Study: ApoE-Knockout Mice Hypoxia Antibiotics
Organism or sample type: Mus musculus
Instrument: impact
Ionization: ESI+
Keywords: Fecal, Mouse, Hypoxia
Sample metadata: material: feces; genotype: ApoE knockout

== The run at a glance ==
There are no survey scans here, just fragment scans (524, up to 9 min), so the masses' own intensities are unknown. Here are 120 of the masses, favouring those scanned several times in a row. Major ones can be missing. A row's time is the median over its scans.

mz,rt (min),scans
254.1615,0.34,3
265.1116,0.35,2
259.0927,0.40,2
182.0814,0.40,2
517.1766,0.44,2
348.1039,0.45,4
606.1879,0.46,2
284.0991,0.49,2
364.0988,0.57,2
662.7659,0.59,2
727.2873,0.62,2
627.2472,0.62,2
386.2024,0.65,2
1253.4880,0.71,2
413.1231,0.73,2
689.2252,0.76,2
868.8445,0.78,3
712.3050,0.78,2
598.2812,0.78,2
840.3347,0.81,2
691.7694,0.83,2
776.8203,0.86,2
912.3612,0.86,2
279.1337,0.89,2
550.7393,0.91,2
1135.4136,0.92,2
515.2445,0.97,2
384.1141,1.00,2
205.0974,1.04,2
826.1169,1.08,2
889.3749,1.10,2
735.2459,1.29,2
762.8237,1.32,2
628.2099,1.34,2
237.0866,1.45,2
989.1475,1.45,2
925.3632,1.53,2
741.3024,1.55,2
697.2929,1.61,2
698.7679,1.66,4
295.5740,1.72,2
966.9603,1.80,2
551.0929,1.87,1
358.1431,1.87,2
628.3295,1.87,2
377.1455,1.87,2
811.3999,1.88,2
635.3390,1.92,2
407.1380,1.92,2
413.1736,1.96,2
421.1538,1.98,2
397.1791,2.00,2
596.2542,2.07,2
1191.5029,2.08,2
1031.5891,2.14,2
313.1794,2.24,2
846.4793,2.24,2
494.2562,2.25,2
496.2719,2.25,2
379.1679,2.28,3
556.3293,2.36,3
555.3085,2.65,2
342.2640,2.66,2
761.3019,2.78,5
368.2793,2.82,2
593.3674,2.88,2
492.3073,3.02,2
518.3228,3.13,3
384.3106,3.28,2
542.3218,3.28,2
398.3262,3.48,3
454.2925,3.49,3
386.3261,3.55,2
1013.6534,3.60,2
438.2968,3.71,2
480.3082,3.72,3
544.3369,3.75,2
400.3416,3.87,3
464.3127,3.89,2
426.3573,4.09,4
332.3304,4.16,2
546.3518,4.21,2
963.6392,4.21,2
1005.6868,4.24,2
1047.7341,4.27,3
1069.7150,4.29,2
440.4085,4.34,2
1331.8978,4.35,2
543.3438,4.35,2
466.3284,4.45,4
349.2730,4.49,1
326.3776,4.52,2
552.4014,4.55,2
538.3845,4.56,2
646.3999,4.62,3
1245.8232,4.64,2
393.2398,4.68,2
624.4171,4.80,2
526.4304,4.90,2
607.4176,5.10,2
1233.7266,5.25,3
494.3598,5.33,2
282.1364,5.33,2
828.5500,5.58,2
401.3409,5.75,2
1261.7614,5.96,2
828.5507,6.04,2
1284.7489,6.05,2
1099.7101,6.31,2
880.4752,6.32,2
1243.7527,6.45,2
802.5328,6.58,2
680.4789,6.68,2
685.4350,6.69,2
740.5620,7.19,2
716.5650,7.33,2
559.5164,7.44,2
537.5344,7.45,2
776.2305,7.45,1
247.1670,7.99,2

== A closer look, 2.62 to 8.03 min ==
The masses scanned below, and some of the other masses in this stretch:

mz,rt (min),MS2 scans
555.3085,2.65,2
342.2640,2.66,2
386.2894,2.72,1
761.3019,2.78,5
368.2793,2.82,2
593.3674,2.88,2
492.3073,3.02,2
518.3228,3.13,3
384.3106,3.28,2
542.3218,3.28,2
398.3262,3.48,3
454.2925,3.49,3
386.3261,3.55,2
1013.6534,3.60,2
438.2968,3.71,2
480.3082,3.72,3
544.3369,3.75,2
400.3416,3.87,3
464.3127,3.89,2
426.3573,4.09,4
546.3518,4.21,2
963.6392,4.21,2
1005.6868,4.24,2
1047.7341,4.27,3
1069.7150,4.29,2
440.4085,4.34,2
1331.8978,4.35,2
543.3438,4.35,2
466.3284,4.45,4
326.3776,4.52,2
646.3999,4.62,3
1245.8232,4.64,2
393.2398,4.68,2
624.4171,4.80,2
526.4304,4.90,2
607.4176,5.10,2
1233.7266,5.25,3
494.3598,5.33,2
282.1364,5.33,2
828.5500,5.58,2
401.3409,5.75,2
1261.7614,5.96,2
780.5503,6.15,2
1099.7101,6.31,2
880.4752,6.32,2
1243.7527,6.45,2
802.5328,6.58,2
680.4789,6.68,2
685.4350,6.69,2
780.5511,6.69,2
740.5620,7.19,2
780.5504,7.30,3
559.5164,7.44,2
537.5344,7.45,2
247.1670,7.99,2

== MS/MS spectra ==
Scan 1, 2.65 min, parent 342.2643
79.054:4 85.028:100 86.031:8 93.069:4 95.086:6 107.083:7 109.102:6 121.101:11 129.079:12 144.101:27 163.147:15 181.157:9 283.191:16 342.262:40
CAR 12:1, C19H35NO4, [M+H]+; acylcarnitine by its class-specific fragments.
Peak assignments: 79.054 C6H7+; 85.028 C4H5O2+; 93.069 C7H9+; 95.086 C7H11+; 109.102 C8H13+; 121.101 C9H13+; 144.101 C7H14NO2+; 163.147 C12H19+; 181.157 C12H21O+; 283.191 C16H27O4+; 342.262 C19H36NO4+ (precursor)

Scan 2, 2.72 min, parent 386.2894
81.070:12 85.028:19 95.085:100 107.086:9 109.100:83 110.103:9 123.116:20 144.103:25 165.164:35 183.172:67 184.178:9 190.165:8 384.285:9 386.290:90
Composition C21H40NO5+; not identified further.
Peak assignments: 81.070 C6H9+; 85.028 C4H5O2+; 95.085 C7H11+; 107.086 C8H11+; 109.100 C8H13+; 123.116 C9H15+; 165.164 C12H21+

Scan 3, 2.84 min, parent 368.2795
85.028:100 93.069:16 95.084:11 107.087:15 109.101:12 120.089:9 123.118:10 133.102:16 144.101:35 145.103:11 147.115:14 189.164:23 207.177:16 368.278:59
Level 3: CAR 14:2 | C21H37NO4 | [M+H]+. The chain is known only by its carbons and double bonds.
Peak assignments: 85.028 C4H5O2+; 93.069 C7H9+; 95.084 C7H11+; 107.087 C8H11+; 109.101 C8H13+; 123.118 C9H15+; 133.102 C10H13+; 144.101 C7H14NO2+; 147.115 C11H15+; 189.164 C14H21+; 368.278 C21H38NO4+ (precursor)

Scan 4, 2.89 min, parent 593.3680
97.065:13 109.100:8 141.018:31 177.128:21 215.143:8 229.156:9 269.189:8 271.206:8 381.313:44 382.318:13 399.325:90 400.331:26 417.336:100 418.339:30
Ion C33H53O9+, likely [M+H]+ of C33H52O9; structure open. Class: Steroids and steroid derivatives.
Peak assignments: 97.065 C6H9O+; 109.100 C8H13+; 141.018 C6H5O4+; 177.128 C12H17O+; 215.143 C15H19O+; 229.156 C16H21O+; 269.189 C19H25O+; 271.206 C19H27O+; 381.313 C27H41O+; 399.325 C27H43O2+; 417.336 C27H45O3+

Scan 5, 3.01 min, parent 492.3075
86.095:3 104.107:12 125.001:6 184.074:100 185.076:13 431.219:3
LPC 16:2, C24H46NO7P, [M+H]+; lysophosphatidylcholine by its class-specific fragments. The chain is known only by its carbons and double bonds.
Peak assignments: 104.107 C5H14NO+; 125.001 C2H6O4P+

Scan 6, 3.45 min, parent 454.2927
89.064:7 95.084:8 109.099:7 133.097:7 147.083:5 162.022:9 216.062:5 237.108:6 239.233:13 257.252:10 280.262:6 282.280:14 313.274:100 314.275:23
lysophosphatidylethanolamine; LPE 16:0; C21H44NO7P; [M+H]+.
Peak assignments: 95.084 C7H11+; 216.062 C5H15NO6P+; 280.262 C18H34NO+; 282.280 C18H36NO+; 313.274 C19H37O3+

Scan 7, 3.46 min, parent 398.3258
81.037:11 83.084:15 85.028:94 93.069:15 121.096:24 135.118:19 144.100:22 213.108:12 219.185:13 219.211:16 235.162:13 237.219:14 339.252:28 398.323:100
Composition C23H44NO4+; not identified further. Class: Fatty Acyls.
Peak assignments: 83.084 C6H11+; 85.028 C4H5O2+; 93.069 C7H9+; 219.211 C16H27+; 237.219 C16H29O+; 339.252 C20H35O4+; 398.323 C23H44NO4+ (precursor)

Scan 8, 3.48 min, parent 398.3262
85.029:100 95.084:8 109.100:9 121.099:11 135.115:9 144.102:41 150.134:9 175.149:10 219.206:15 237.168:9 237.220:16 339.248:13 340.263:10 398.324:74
Fragments are those of a acylcarnitine. Mass fits CAR 16:1, C23H43NO4, as [M+H]+.
Peak assignments: 85.029 C4H5O2+; 109.100 C8H13+; 144.102 C7H14NO2+; 175.149 C13H19+; 237.220 C16H29O+; 398.324 C23H44NO4+ (precursor)

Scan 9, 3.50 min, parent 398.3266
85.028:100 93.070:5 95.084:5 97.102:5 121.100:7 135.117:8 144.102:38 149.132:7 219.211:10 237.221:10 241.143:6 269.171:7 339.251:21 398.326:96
CAR 16:1, C23H43NO4, [M+H]+; acylcarnitine by its class-specific fragments.
Peak assignments: 85.028 C4H5O2+; 93.070 C7H9+; 95.084 C7H11+; 97.102 C7H13+; 121.100 C9H13+; 135.117 C10H15+; 144.102 C7H14NO2+; 149.132 C11H17+; 219.211 C16H27+; 237.221 C16H29O+; 241.143 C13H21O4+; 339.251 C20H35O4+; 398.326 C23H44NO4+ (precursor)

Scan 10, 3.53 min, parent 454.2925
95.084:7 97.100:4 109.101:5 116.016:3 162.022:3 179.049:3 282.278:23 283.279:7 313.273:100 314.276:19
Fragments are those of a lysophosphatidylethanolamine. Mass fits LPE 16:0, C21H44NO7P, as [M+H]+.
Peak assignments: 109.101 C8H13+; 282.278 C18H36NO+; 313.273 C19H37O3+

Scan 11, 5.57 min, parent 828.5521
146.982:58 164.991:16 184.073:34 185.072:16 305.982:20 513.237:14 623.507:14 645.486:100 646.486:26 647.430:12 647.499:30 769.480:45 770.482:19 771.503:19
Tentatively the lipid PC 38:6 (C46H80NO8P, [M+Na]+).
Peak assignments: 164.991 C2H7NaO5P+; 513.237 C27H39NaO6P+; 769.480 C43H71NaO8P+

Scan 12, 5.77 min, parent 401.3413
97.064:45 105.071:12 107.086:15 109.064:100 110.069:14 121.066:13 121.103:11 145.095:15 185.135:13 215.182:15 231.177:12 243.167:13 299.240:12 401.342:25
Ion formula probably C27H45O2+. Class: Steroids and steroid derivatives.
Chance of each structure for C27H44O2 [M+H]+: CC(C)CCCC(C)C1(O)CCC2C3CCC4=CC(=O)CCC4(C)C3CCC21C, p=15%; alfacalcidol, C=C1C(=CC=C2CCCC3(C)C2CCC3C(C)CCCC(C)C)CC(O)CC1O, p=7%; 7-alpha-hydroxy-4-cholesten-3-one, CC(C)CCCC(C)C1CCC2C3C(O)CC4=CC(=O)CCC4(C)C3CCC12C, p=7%; 3-oxocholest-4-en-26-ol, CC(CO)CCCC(C)C1CCC2C3CCC4=CC(=O)CCC4(C)C3CCC12C, p=6%; CC(C)CCC(O)C(C)C1CCC2C3CCC4=CC(=O)CCC4(C)C3CCC12C, p=4%; not listed, p=61%
Peak assignments: 97.064 C6H9O+; 105.071 C8H9+; 107.086 C8H11+; 109.064 C7H9O+; 121.066 C8H9O+; 401.342 C27H45O2+ (precursor)

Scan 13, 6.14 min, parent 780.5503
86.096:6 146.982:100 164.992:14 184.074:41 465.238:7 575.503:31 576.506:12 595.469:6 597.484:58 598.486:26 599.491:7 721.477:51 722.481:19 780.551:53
Tentatively the lipid PC 34:2 (C42H80NO8P, [M+Na]+).
Peak assignments: 86.096 C5H12N+; 146.982 C2H5NaO4P+; 164.992 C2H7NaO5P+; 465.238 C23H39NaO6P+; 721.477 C39H71NaO8P+; 780.551 C42H80NNaO8P+ (precursor)

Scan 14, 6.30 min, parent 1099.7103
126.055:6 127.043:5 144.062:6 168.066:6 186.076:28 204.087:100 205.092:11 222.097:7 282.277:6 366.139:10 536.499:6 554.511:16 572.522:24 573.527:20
Ion formula probably C54H103N2O20+.
Peak assignments: 126.055 C6H8NO2+; 168.066 C8H10NO3+; 186.076 C8H12NO4+; 204.087 C8H14NO5+; 222.097 C8H16NO6+; 282.277 C18H36NO+; 366.139 C14H24NO10+

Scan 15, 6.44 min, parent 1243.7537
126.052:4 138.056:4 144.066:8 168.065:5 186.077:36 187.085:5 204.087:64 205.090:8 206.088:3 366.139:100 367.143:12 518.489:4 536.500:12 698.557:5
Tentatively iGb4Cer t18:0/16:1, CCCCCCC=CCCCCCCCC(=O)NC(COC1OC(CO)C(OC2OC(CO)C(O)C(OC3OC(CO)C(O)C(OC4OC(CO)C(O)C(O)C4NC(C)=O)C3O)C2O)C(O)C1O)C(O)C(O)CCCCCCCCCCCCCC or a related isomer (C60H110N2O24, [M+H]+). A better scan would help confirm this.
Peak assignments: 144.066 C6H10NO3+; 168.065 C8H10NO3+; 186.077 C8H12NO4+; 187.085 C11H11N2O+; 204.087 C8H14NO5+; 366.139 C14H24NO10+; 518.489 C34H64NO2+

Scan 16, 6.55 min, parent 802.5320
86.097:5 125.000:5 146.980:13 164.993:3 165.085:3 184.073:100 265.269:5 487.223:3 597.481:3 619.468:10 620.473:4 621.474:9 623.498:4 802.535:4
Ion formula probably C46H77NO8P+.
Peak assignments: 86.097 C5H12N+; 125.000 C2H6O4P+; 184.073 C5H15NO4P+; 802.535 C46H77NO8P+ (precursor)

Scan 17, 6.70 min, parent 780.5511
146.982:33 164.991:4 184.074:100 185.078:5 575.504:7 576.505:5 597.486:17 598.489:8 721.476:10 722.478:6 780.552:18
Ion formula probably C42H80NNaO8P+. Class: Glycerophospholipids.
Peak assignments: 164.991 C2H7NaO5P+; 721.476 C39H71NaO8P+; 780.552 C42H80NNaO8P+ (precursor)

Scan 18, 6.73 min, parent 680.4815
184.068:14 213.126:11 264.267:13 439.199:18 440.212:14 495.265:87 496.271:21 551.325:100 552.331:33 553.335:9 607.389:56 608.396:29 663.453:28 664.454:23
Likely Tris(2,4-di-tert-butylphenyl)phosphate, CC(C)(C)c1ccc(OP(=O)(Oc2ccc(C(C)(C)C)cc2C(C)(C)C)Oc2ccc(C(C)(C)C)cc2C(C)(C)C)c(C(C)(C)C)c1 (C42H63O4P, [M+NH4]+). Class: Organic phosphoric acids and derivatives.
Chance of each structure for C42H63O4P [M+NH4]+: Tris(2,4-di-tert-butylphenyl)phosphate, CC(C)(C)c1ccc(OP(=O)(Oc2ccc(C(C)(C)C)cc2C(C)(C)C)Oc2ccc(C(C)(C)C)cc2C(C)(C)C)c(C(C)(C)C)c1, p=77%; not listed, p=23%
Peak assignments: 264.267 C18H34N+; 439.199 C26H32O4P+; 495.265 C30H40O4P+; 551.325 C34H48O4P+; 607.389 C38H56O4P+; 663.453 C42H64O4P+

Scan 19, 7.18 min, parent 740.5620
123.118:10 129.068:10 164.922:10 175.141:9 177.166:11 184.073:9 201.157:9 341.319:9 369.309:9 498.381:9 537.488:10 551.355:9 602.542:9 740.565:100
[M+H]+ of PC O-34:4, C42H78NO7P (rule-based lipid annotation). Only the total of carbons and double bonds is known.
Peak assignments: 184.073 C5H15NO4P+; 341.319 C25H41+; 537.488 C34H65O4+; 740.565 C42H79NO7P+ (precursor)

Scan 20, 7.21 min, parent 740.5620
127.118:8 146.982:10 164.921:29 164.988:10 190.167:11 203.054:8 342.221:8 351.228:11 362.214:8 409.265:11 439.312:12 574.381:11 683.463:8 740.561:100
Ion formula probably C42H79NO7P+. A better scan would help confirm this.

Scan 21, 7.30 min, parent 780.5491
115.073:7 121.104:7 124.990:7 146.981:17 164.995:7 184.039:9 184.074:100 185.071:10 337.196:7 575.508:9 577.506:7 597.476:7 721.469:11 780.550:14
Ion C44H79NO8P+, likely [M+H]+ of C44H78NO8P; structure open. Class: Glycerophospholipids.
Peak assignments: 164.995 C4H6O5P+; 184.039 C11H6NO2+; 337.196 C26H25+; 780.550 C44H79NO8P+ (precursor)

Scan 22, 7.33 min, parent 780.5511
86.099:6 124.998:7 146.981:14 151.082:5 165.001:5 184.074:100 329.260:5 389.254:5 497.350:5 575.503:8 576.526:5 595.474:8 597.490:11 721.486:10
Ion formula probably C42H80NNaO8P+. Class: Glycerophospholipids.
Peak assignments: 146.981 C2H5NaO4P+; 595.474 C39H63O4+; 597.490 C39H65O4+

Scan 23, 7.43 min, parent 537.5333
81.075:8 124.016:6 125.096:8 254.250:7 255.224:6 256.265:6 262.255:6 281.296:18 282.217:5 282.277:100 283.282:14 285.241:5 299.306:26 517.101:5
Tentatively N-[2-(hexadecanoylamino)ethyl]hexadecanamide, CCCCCCCCCCCCCCCC(=O)NCCNC(=O)CCCCCCCCCCCCCCC or a related isomer (C34H68N2O2, [M+H]+). Class: Fatty Acyls.
Peak assignments: 125.096 C8H13O+; 281.296 C18H37N2+; 282.277 C18H36NO+; 299.306 C18H39N2O+

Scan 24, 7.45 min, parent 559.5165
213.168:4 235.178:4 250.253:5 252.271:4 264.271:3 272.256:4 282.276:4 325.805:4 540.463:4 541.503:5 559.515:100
Elutes with scan 23, and the two masses fit one molecule, C34H68N2O2, as [M+H]+ there and [M+Na]+ here. The ion is then C34H68N2NaO2+.

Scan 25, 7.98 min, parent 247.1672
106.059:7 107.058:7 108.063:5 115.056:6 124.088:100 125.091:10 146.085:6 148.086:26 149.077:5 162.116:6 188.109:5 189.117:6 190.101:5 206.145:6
Ion formula probably C12H19N6+. This spectrum alone may not be enough to confirm it.
Peak assignments: 124.088 C6H10N3+; 148.086 C8H10N3+

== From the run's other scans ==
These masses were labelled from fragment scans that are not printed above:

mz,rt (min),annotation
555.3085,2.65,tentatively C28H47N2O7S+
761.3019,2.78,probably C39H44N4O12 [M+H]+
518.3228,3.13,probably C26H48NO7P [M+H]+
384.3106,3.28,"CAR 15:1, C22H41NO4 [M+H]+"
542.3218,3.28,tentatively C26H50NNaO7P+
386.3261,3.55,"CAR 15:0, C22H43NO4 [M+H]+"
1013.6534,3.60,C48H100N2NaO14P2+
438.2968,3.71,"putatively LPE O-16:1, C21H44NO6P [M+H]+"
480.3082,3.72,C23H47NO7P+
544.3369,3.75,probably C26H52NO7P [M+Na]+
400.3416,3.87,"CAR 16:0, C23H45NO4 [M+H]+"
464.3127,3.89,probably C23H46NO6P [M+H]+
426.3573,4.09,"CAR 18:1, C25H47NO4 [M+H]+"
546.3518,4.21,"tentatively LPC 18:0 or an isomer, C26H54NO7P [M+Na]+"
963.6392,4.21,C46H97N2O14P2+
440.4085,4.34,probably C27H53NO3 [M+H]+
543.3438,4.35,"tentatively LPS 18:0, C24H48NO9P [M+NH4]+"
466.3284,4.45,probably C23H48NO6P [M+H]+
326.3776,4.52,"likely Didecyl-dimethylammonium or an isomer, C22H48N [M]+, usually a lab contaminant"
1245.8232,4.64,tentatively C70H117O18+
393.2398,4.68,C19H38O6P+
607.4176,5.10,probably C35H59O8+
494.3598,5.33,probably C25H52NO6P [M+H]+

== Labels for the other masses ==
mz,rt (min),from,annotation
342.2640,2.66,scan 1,"CAR 12:1, C19H35NO4 [M+H]+"
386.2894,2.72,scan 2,C21H40NO5+
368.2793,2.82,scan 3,"CAR 14:2, C21H37NO4 [M+H]+"
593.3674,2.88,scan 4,probably C33H52O9 [M+H]+
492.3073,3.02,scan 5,"LPC 16:2, C24H46NO7P [M+H]+"
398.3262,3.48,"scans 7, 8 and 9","CAR 16:1, C23H43NO4 [M+H]+"
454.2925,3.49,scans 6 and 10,"LPE 16:0, C21H44NO7P [M+H]+"
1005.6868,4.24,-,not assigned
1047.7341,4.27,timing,probably [2M+H]+ of the molecule that gives 546.3518 (tentatively LPC 18:0 or an isomer)
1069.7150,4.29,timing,probably [2M+Na]+ of the molecule that gives 546.3518 (tentatively LPC 18:0 or an isomer)
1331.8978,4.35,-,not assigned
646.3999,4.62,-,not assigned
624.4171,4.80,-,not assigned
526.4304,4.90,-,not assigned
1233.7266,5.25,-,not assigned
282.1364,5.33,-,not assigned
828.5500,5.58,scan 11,"tentatively PC 38:6, C46H80NO8P [M+Na]+"
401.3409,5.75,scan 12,tentatively C27H45O2+
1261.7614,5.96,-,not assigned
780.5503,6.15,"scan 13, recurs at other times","tentatively PC 34:2, C42H80NO8P [M+Na]+ (perhaps background, or a peak's tail)"
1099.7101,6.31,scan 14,tentatively C54H103N2O20+
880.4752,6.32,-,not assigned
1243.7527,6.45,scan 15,"tentatively iGb4Cer t18:0/16:1 or an isomer, C60H110N2O24 [M+H]+"
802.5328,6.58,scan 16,tentatively C46H77NO8P+
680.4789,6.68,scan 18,"likely Tris(2,4-di-tert-butylphenyl)phosphate, C42H63O4P [M+NH4]+, usually a lab contaminant"
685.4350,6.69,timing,"probably [M+Na]+ of the molecule that gives 680.4789 (likely Tris(2,4-di-tert-butylphenyl)phosphate), usually a lab contaminant"
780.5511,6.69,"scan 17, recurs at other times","tentatively C42H80NNaO8P+ (perhaps background, or a peak's tail)"
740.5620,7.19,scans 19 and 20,"PC O-34:4, C42H78NO7P [M+H]+"
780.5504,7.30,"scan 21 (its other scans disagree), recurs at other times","probably C44H78NO8P [M+H]+ (perhaps background, or a peak's tail)"
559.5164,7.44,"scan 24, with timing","probably [M+Na]+ of the molecule that gives 537.5344 (tentatively N-[2-(hexadecanoylamino)ethyl]hexadecanamide or an isomer), usually a lab contaminant"
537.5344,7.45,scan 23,"tentatively N-[2-(hexadecanoylamino)ethyl]hexadecanamide or an isomer, C34H68N2O2 [M+H]+, usually a lab contaminant"
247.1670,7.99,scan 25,tentatively C12H19N6+

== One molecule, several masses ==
- At 4.21 min, 3 masses probably come from one molecule, tentatively LPC 18:0 or an isomer (C26H54NO7P): 546.3518 [M+Na]+, 1047.7341 [2M+H]+ and 1069.7150 [2M+Na]+.
- At 6.68 min, 2 masses probably come from one molecule, likely Tris(2,4-di-tert-butylphenyl)phosphate (C42H63O4P), usually a lab contaminant: 680.4789 [M+NH4]+ and 685.4350 [M+Na]+.
- At 7.45 min, 2 masses probably come from one molecule, tentatively N-[2-(hexadecanoylamino)ethyl]hexadecanamide or an isomer (C34H68N2O2), usually a lab contaminant: 537.5344 [M+H]+ and 559.5164 [M+Na]+.